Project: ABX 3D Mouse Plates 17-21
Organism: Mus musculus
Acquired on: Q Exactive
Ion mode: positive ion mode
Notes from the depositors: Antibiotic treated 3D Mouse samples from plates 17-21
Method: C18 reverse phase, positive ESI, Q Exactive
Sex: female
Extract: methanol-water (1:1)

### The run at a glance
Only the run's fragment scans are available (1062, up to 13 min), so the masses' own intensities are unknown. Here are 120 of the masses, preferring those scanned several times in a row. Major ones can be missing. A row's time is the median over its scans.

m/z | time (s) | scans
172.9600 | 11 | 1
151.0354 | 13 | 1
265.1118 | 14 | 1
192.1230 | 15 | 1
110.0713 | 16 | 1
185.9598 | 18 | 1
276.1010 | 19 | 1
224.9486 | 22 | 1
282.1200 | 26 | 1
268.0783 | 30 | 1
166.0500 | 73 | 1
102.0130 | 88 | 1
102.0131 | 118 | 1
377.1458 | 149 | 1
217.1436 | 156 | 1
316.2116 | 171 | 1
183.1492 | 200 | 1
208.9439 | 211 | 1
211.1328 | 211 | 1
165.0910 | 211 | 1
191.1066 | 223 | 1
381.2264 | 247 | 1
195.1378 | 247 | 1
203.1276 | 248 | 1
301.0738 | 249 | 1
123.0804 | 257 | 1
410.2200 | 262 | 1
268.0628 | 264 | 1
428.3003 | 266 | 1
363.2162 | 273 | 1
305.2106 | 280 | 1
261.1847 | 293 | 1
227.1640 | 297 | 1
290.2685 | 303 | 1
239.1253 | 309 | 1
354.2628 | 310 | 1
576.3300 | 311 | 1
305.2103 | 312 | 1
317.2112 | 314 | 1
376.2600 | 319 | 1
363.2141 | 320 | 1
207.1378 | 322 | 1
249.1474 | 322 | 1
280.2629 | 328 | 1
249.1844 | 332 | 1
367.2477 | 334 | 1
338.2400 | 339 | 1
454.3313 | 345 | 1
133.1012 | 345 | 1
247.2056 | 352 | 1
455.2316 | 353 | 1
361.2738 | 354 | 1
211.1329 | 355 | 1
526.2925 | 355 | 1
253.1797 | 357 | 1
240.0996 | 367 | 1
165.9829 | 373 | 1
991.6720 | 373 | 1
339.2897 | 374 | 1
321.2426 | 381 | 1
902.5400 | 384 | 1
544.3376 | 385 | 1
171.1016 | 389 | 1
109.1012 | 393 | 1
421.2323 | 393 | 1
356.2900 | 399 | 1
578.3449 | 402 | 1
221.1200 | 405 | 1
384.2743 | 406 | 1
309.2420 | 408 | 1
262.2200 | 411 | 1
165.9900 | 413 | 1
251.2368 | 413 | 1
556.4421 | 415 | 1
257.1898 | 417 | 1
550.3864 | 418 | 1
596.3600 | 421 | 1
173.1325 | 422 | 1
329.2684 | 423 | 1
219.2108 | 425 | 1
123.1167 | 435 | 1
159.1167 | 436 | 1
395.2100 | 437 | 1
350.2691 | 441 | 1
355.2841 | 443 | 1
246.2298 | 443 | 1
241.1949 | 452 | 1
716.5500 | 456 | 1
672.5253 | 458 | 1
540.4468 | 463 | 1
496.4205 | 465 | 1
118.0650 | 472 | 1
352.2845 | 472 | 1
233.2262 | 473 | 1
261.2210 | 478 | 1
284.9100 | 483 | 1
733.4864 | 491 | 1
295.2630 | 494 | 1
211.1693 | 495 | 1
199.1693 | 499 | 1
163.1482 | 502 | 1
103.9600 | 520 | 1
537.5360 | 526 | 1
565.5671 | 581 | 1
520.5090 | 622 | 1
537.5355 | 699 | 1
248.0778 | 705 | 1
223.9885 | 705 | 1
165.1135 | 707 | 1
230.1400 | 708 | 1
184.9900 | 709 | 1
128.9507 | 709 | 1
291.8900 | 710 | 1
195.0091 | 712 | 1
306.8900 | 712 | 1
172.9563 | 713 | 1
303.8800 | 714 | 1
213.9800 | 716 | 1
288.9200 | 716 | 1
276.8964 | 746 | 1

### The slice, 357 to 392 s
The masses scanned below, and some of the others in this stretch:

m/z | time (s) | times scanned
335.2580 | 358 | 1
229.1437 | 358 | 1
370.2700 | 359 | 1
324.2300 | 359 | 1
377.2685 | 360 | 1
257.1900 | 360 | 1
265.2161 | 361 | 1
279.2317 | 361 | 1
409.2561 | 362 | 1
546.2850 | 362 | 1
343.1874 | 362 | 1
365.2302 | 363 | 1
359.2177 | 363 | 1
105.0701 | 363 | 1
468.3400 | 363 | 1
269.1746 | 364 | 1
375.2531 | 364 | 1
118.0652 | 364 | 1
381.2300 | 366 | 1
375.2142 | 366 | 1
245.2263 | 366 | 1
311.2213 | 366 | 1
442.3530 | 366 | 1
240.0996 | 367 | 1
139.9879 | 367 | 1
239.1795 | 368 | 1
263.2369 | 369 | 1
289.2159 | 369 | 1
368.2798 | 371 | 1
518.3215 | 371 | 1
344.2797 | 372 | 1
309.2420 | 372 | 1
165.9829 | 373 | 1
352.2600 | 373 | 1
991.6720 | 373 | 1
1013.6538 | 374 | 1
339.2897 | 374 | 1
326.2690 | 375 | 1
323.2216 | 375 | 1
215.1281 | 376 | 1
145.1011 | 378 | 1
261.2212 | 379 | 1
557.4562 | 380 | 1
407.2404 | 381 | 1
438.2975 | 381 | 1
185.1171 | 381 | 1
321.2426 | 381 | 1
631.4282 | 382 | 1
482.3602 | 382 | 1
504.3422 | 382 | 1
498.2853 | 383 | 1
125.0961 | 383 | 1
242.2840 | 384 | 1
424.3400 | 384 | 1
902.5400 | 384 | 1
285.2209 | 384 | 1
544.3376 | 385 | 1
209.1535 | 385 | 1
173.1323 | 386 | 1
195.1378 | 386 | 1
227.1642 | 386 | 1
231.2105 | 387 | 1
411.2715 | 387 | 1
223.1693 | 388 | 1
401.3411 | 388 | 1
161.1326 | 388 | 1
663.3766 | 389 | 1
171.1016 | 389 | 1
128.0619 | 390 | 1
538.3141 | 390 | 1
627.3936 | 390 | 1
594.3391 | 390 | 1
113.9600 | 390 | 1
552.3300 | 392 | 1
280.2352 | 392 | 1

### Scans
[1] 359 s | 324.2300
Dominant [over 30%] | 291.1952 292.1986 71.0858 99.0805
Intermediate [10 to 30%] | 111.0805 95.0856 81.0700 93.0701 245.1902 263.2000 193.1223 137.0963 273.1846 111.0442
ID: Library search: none. Formula: undetermined. By mass alone: 137.0963 C9H13O+, 111.0805 C7H11O+, 111.0442 C6H7O2+, 99.0805 C6H11O+, 95.0856 C7H11+, 93.0701 C7H9+, 81.0700 C6H9+, 71.0858 C5H11+.

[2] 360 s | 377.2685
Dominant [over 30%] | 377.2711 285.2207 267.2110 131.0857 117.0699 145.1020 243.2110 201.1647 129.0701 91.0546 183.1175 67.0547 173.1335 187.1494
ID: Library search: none. Tentative formulas, best first: C23H37O4+, score 0.69. If C23H37O4+: fragment formulas: 285.2207 C20H29O+, 267.2110 C20H27+, 243.2110 C18H27+, 201.1647 C15H21+, 183.1175 C14H15+, 145.1020 C11H13+, 131.0857 C10H11+, 129.0701 C10H9+, 117.0699 C9H9+, 91.0546 C7H7+, 67.0547 C5H7+.

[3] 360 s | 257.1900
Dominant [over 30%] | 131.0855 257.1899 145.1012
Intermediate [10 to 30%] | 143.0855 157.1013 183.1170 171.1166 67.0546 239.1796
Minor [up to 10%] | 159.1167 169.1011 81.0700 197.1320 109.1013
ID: The ion is C18H25O+. Estimated probability 1.00.
Fragment ions:
  m/z 67.0546 C5H7+
  m/z 81.0700 C6H9+
  m/z 109.1013 C8H13+
  m/z 131.0855 C10H11+
  m/z 143.0855 C11H11+
  m/z 145.1012 C11H13+
  m/z 157.1013 C12H13+
  m/z 159.1167 C12H15+ loss of C6H10O
  m/z 169.1011 C13H13+ loss of C5H12O
  m/z 171.1166 C13H15+ loss of C5H10O
  m/z 183.1170 C14H15+ loss of C4H10O
  m/z 197.1320 C15H17+ loss of C3H8O
  m/z 239.1796 C18H23+ loss of H2O
  m/z 257.1899 C18H25O+ precursor

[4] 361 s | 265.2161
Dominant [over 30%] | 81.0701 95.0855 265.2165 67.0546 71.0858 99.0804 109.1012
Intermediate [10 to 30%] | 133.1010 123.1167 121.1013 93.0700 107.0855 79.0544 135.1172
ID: The ion is C17H29O2+. Estimated probability 1.00.
Fragment ions:
  m/z 67.0546 C5H7+
  m/z 71.0858 C5H11+
  m/z 79.0544 C6H7+
  m/z 81.0701 C6H9+
  m/z 93.0700 C7H9+
  m/z 95.0855 C7H11+
  m/z 99.0804 C6H11O+
  m/z 107.0855 C8H11+
  m/z 109.1012 C8H13+
  m/z 121.1013 C9H13+
  m/z 123.1167 C9H15+
  m/z 133.1010 C10H13+
  m/z 135.1172 C10H15+
  m/z 265.2165 C17H29O2+ precursor

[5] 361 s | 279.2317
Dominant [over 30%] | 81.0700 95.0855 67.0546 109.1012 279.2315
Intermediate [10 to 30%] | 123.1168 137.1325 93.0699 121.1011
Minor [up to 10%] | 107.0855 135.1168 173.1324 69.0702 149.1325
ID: The ion is C18H31O2+. Estimated probability 1.00. Likely class: Fatty Acyls.
Fragment ions:
  m/z 67.0546 C5H7+
  m/z 69.0702 C5H9+
  m/z 81.0700 C6H9+
  m/z 93.0699 C7H9+
  m/z 95.0855 C7H11+
  m/z 107.0855 C8H11+
  m/z 109.1012 C8H13+
  m/z 121.1011 C9H13+
  m/z 123.1168 C9H15+
  m/z 135.1168 C10H15+
  m/z 137.1325 C10H17+
  m/z 149.1325 C11H17+
  m/z 279.2315 C18H31O2+ precursor

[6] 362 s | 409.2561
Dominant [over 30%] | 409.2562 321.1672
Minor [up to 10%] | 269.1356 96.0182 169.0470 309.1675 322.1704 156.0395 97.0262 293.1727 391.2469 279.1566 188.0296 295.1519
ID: Ion formula probably C21H38NaO6+. This scan alone may not settle the call. Estimated probability 0.79.
Fragment ions:
  m/z 97.0262 C3H6NaO2+
  m/z 169.0470 C6H10NaO4+
  m/z 269.1356 C12H22NaO5+
  m/z 279.1566 C14H24NaO4+
  m/z 293.1727 C15H26NaO4+
  m/z 309.1675 C15H26NaO5+
  m/z 321.1672 C16H26NaO5+ loss of C5H12O
  m/z 391.2469 C21H36NaO5+ loss of H2O
  m/z 409.2562 C21H38NaO6+ precursor

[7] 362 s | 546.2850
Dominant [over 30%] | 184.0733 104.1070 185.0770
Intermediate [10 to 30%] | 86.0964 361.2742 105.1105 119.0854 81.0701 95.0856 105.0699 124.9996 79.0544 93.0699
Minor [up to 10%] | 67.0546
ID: Tentatively the lipid LPS 20:4 (C26H44NO9P, [M+H]+). This scan alone may not settle the call. Estimated probability 0.54.
Fragment ions:
  m/z 67.0546 C5H7+
  m/z 79.0544 C6H7+
  m/z 81.0701 C6H9+
  m/z 86.0964 C5H12N+
  m/z 93.0699 C7H9+
  m/z 95.0856 C7H11+
  m/z 104.1070 C5H14NO+
  m/z 105.0699 C8H9+
  m/z 119.0854 C9H11+
  m/z 124.9996 C2H6O4P+
  m/z 184.0733 C5H15NO4P+
  m/z 361.2742 C23H37O3+

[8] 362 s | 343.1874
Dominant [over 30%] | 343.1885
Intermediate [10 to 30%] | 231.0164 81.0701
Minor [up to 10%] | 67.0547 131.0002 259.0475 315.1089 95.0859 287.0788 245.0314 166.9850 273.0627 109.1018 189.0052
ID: The ion is C19H28NaO4+. This ion alone may not settle the call.

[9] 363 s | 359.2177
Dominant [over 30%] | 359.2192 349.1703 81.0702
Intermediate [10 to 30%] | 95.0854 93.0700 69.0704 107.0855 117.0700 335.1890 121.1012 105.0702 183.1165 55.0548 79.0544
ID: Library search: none. Formula: undetermined. By mass alone: 121.1012 C9H13+, 117.0700 C9H9+, 107.0855 C8H11+, 105.0702 C8H9+, 95.0854 C7H11+, 93.0700 C7H9+, 81.0702 C6H9+, 79.0544 C6H7+, 69.0704 C5H9+, 55.0548 C4H7+.

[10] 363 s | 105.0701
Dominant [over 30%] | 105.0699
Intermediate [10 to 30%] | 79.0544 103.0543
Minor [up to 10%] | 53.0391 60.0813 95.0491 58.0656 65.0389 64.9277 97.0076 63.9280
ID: The ion is C8H9+.

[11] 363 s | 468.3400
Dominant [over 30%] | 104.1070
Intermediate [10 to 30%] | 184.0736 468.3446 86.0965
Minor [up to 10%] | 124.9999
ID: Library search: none. Formula: undetermined. By mass alone: 104.1070 C5H14NO+, 86.0965 C5H12N+. Possible markers: 104.1070 (choline).

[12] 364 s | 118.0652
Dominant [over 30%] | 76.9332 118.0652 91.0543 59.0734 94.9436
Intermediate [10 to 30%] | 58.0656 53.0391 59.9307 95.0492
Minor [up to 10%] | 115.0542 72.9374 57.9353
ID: The ion is C8H8N+.

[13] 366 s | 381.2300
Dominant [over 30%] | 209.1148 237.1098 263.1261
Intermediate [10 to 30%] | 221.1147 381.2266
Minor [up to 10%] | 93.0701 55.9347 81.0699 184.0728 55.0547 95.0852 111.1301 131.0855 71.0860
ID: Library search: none. Formula: undetermined. By mass alone: 95.0852 C7H11+, 93.0701 C7H9+, 81.0699 C6H9+, 55.0547 C4H7+.

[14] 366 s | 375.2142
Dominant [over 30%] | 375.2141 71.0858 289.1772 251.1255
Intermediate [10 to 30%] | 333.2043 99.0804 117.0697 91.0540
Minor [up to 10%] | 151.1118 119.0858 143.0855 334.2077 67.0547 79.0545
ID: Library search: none. Tentative formulas, best first: C20H32NaO5+, score 0.10. Precursor loses C2H2O to 333.2043. By mass alone: 151.1118 C10H15O+, 143.0855 C11H11+, 119.0858 C9H11+, 117.0697 C9H9+, 99.0804 C6H11O+, 91.0540 C7H7+, 79.0545 C6H7+, 71.0858 C5H11+, 67.0547 C5H7+. Possible markers: 91.0540 (benzyl or tropylium).

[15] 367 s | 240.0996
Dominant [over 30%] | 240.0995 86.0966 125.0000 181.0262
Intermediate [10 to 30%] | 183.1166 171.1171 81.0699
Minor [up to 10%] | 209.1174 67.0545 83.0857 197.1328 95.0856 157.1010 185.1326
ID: The ion is C8H19NO5P+. This scan alone may not settle the call. Estimated probability 0.98.
Fragment ions:
  m/z 67.0545 C5H7+
  m/z 81.0699 C6H9+
  m/z 83.0857 C6H11+
  m/z 86.0966 C5H12N+
  m/z 95.0856 C7H11+
  m/z 125.0000 C2H6O4P+
  m/z 181.0262 C5H10O5P+ loss of C3H9N
  m/z 240.0995 C8H19NO5P+ precursor

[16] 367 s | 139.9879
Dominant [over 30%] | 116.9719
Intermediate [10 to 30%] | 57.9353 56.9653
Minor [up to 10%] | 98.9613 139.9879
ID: Likely inorganic or metal-containing ion. Estimated probability 0.80.

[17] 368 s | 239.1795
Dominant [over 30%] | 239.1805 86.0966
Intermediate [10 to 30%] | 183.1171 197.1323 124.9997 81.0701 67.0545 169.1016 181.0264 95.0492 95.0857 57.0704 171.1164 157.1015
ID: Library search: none. Formula: undetermined. Precursor loses C3H6 to 197.1323, C4H8 to 183.1171, C5H8 to 171.1164. By mass alone: 171.1164 C13H15+, 169.1016 C13H13+, 157.1015 C12H13+, 95.0857 C7H11+, 81.0701 C6H9+, 67.0545 C5H7+, 57.0704 C4H9+.

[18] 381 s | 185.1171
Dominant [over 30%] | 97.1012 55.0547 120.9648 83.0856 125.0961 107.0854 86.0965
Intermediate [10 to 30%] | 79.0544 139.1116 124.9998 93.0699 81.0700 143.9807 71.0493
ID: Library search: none. Formula: undetermined. Precursor loses CH2O2 to 139.1116, C2H4O2 to 125.0961. By mass alone: 139.1116 C9H15O+, 125.0961 C8H13O+, 107.0854 C8H11+, 97.1012 C7H13+, 93.0699 C7H9+, 83.0856 C6H11+, 81.0700 C6H9+, 79.0544 C6H7+, 71.0493 C4H7O+, 55.0547 C4H7+.

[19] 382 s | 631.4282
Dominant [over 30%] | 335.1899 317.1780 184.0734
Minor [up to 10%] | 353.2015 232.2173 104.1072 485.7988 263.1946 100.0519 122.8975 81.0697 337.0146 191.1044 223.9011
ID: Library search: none. Formula: undetermined. By mass alone: 104.1072 C5H14NO+, 81.0697 C6H9+.

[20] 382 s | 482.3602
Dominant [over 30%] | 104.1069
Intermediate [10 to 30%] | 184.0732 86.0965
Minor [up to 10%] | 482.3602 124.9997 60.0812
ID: [M+H]+ of LPC O-16:0, C24H52NO6P; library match, given at the level the spectrum supports. Branching and the place of the chain on the backbone are not determined.
Fragment ions:
  m/z 60.0812 C3H10N+
  m/z 86.0965 C5H12N+
  m/z 104.1069 C5H14NO+
  m/z 124.9997 C2H6O4P+
  m/z 184.0732 C5H15NO4P+
  m/z 482.3602 C24H53NO6P+ precursor

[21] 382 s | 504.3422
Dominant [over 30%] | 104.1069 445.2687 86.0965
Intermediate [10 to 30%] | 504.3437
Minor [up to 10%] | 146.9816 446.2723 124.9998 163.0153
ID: Elutes with scan 20, and together they fit one molecule, C24H52NO6P, as [M+H]+ there and [M+Na]+ here. Tentatively the lipid LPC O-16:0 (C24H52NO6P, [M+Na]+). Estimated probability 0.64.
Fragment ions:
  m/z 86.0965 C5H12N+
  m/z 104.1069 C5H14NO+
  m/z 146.9816 C2H5NaO4P+
  m/z 445.2687 C21H43NaO6P+ loss of C3H9N
  m/z 504.3437 C24H52NNaO6P+ precursor

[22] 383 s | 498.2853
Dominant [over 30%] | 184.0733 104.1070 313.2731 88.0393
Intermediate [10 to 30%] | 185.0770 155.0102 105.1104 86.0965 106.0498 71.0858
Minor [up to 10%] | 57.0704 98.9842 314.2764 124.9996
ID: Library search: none. Formula: undetermined. By mass alone: 106.0498 C3H8NO3+, 104.1070 C5H14NO+, 88.0393 C3H6NO2+, 86.0965 C5H12N+, 71.0858 C5H11+, 57.0704 C4H9+. Possible markers: 104.1070 (choline).

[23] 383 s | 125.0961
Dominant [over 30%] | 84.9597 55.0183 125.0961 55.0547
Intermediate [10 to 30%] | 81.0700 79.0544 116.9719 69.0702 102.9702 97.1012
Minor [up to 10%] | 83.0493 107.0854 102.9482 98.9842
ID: The ion is C8H13O+. Possibly formed in the source. Estimated probability 0.99.
Fragment ions:
  m/z 55.0183 C3H3O+ loss of C5H10
  m/z 55.0547 C4H7+ loss of C4H6O
  m/z 69.0702 C5H9+ loss of C3H4O
  m/z 79.0544 C6H7+ loss of C2H6O
  m/z 81.0700 C6H9+ loss of C2H4O
  m/z 83.0493 C5H7O+ loss of C3H6
  m/z 97.1012 C7H13+ loss of CO
  m/z 107.0854 C8H11+ loss of H2O
  m/z 125.0961 C8H13O+ precursor

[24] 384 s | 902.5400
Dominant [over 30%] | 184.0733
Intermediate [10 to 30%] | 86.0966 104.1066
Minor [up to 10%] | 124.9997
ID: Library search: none. Formula: undetermined. By mass alone: 104.1066 C5H14NO+, 86.0966 C5H12N+.

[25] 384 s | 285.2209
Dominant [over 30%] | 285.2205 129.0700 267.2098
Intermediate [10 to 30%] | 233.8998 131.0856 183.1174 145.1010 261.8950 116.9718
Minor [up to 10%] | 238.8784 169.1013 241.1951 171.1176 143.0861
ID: Ion formula probably C20H29O+. Estimated probability 0.77.
Fragment ions:
  m/z 129.0700 C10H9+
  m/z 131.0856 C10H11+
  m/z 143.0861 C11H11+
  m/z 145.1010 C11H13+
  m/z 169.1013 C13H13+
  m/z 171.1176 C13H15+
  m/z 183.1174 C14H15+
  m/z 241.1951 C18H25+ loss of C2H4O
  m/z 267.2098 C20H27+ loss of H2O
  m/z 285.2205 C20H29O+ precursor

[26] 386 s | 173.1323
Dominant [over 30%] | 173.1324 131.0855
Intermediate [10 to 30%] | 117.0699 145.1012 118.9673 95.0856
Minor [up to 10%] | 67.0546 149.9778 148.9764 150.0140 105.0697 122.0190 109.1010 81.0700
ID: The ion is C13H17+. This scan alone may not settle the call. Estimated probability 0.94.
Fragment ions:
  m/z 67.0546 C5H7+
  m/z 81.0700 C6H9+ loss of C7H8
  m/z 95.0856 C7H11+ loss of C6H6
  m/z 105.0697 C8H9+ loss of C5H8
  m/z 109.1010 C8H13+ loss of C5H4
  m/z 117.0699 C9H9+ loss of C4H8
  m/z 131.0855 C10H11+ loss of C3H6
  m/z 145.1012 C11H13+ loss of C2H4
  m/z 173.1324 C13H17+ precursor

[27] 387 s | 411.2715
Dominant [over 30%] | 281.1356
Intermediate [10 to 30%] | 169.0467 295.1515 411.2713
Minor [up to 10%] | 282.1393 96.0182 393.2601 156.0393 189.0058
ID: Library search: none. Tentative formulas, best first: C21H40NaO6+, score 0.10.

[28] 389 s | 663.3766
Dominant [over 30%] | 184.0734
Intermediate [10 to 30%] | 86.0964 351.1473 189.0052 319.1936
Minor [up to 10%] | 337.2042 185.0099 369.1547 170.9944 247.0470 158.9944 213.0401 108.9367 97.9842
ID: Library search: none. Formula: undetermined. By mass alone: 86.0964 C5H12N+.

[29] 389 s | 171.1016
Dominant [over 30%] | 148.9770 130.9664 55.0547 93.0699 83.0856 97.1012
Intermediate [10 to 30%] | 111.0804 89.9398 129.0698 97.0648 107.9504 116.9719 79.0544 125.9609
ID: C9H15O3+; most likely C9H14O3 as [M+H]+. No structure assigned.

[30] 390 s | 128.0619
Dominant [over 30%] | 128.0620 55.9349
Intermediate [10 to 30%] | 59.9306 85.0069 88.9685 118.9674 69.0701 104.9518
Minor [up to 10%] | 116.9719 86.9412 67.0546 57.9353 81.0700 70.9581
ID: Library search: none. Formula: undetermined. By mass alone: 67.0546 C5H7+.

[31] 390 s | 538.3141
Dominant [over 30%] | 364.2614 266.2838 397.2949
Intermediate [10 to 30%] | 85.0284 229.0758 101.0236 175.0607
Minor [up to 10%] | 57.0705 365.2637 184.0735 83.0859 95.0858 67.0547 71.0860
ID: Ion formula probably C25H49NO9P+. Estimated probability 0.62.
Fragment ions:
  m/z 57.0705 C4H9+
  m/z 67.0547 C5H7+
  m/z 71.0860 C5H11+
  m/z 83.0859 C6H11+
  m/z 85.0284 C4H5O2+
  m/z 95.0858 C7H11+
  m/z 101.0236 C4H5O3+
  m/z 175.0607 C7H11O5+
  m/z 184.0735 C5H15NO4P+
  m/z 266.2838 C18H36N+
  m/z 364.2614 C18H39NO4P+
  m/z 397.2949 C23H41O5+

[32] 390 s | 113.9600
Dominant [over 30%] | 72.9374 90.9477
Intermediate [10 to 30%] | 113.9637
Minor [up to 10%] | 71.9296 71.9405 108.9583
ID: Likely inorganic or metal-containing ion. Estimated probability 0.80.

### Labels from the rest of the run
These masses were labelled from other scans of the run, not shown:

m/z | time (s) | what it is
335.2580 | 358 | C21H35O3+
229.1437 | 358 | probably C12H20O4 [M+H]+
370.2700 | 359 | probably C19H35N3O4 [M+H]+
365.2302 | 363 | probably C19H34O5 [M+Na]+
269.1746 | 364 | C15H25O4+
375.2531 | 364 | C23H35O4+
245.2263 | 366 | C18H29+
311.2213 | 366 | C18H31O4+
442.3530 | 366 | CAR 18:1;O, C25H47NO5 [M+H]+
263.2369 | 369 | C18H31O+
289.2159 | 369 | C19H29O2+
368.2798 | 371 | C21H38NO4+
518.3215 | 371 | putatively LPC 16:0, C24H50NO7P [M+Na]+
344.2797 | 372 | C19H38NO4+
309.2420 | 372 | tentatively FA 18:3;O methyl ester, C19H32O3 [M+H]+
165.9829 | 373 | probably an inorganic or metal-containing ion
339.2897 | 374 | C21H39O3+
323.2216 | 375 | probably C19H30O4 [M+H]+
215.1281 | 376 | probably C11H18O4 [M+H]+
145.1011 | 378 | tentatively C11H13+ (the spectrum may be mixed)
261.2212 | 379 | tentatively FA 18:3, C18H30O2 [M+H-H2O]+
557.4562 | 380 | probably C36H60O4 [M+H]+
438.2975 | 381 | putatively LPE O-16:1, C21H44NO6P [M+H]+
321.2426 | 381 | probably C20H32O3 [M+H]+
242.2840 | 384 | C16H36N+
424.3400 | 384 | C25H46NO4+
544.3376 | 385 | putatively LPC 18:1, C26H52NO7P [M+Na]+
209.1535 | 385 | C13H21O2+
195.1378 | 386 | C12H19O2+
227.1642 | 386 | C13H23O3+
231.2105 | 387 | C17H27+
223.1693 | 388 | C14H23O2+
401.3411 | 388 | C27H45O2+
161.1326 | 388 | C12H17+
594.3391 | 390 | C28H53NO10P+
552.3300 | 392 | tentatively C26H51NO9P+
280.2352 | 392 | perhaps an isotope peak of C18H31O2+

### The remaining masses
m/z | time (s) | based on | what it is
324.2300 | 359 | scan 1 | unassigned
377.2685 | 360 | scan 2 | unassigned
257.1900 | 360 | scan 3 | C18H25O+
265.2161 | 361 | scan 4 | C17H29O2+
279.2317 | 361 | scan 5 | C18H31O2+
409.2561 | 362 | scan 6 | tentatively C21H38NaO6+
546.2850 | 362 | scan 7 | tentatively LPS 20:4, C26H44NO9P [M+H]+
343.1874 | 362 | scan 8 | probably C19H28NaO4+
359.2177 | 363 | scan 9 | unassigned
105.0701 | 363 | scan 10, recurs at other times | probably C8H9+ (perhaps background, or a peak's tail)
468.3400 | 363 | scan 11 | unassigned
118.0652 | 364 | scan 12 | probably C8H8N+
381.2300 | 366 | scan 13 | unassigned
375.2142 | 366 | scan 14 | unassigned
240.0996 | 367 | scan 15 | probably C8H19NO5P+
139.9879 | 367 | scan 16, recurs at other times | probably an inorganic or metal-containing ion (perhaps background, or a peak's tail)
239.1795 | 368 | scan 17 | unassigned
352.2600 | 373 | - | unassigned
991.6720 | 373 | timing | probably [2M+H]+ of the molecule that gives 518.3215 (putatively LPC 16:0)
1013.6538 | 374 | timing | probably [2M+Na]+ of the molecule that gives 518.3215 (putatively LPC 16:0)
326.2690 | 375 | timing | probably [M+NH4]+ of the molecule that gives 309.2420 (tentatively FA 18:3;O methyl ester)
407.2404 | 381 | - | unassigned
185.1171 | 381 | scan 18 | unassigned
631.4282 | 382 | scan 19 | unassigned
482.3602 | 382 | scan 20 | putatively LPC O-16:0, C24H52NO6P [M+H]+
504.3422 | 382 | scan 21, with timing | probably [M+Na]+ of the molecule that gives 482.3602 (putatively LPC O-16:0)
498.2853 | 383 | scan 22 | unassigned
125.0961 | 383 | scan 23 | C8H13O+
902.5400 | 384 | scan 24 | unassigned
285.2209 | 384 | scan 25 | tentatively C20H29O+
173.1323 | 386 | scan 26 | probably C13H17+
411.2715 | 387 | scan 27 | unassigned
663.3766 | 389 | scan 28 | unassigned
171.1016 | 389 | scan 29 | probably C9H14O3 [M+H]+
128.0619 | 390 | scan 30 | unassigned
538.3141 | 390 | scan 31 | tentatively C25H49NO9P+
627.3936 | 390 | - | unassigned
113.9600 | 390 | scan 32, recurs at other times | probably an inorganic or metal-containing ion (perhaps background, or a peak's tail)

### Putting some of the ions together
- At 371 s, 3 masses probably come from one molecule, putatively LPC 16:0 (C24H50NO7P): 518.3215 [M+Na]+, 991.6720 [2M+H]+ and 1013.6538 [2M+Na]+.
- At 372 s, 2 masses probably come from one molecule, tentatively FA 18:3;O methyl ester (C19H32O3): 309.2420 [M+H]+ and 326.2690 [M+NH4]+.
- At 382 s, 2 masses probably come from one molecule, putatively LPC O-16:0 (C24H52NO6P): 482.3602 [M+H]+ and 504.3422 [M+Na]+.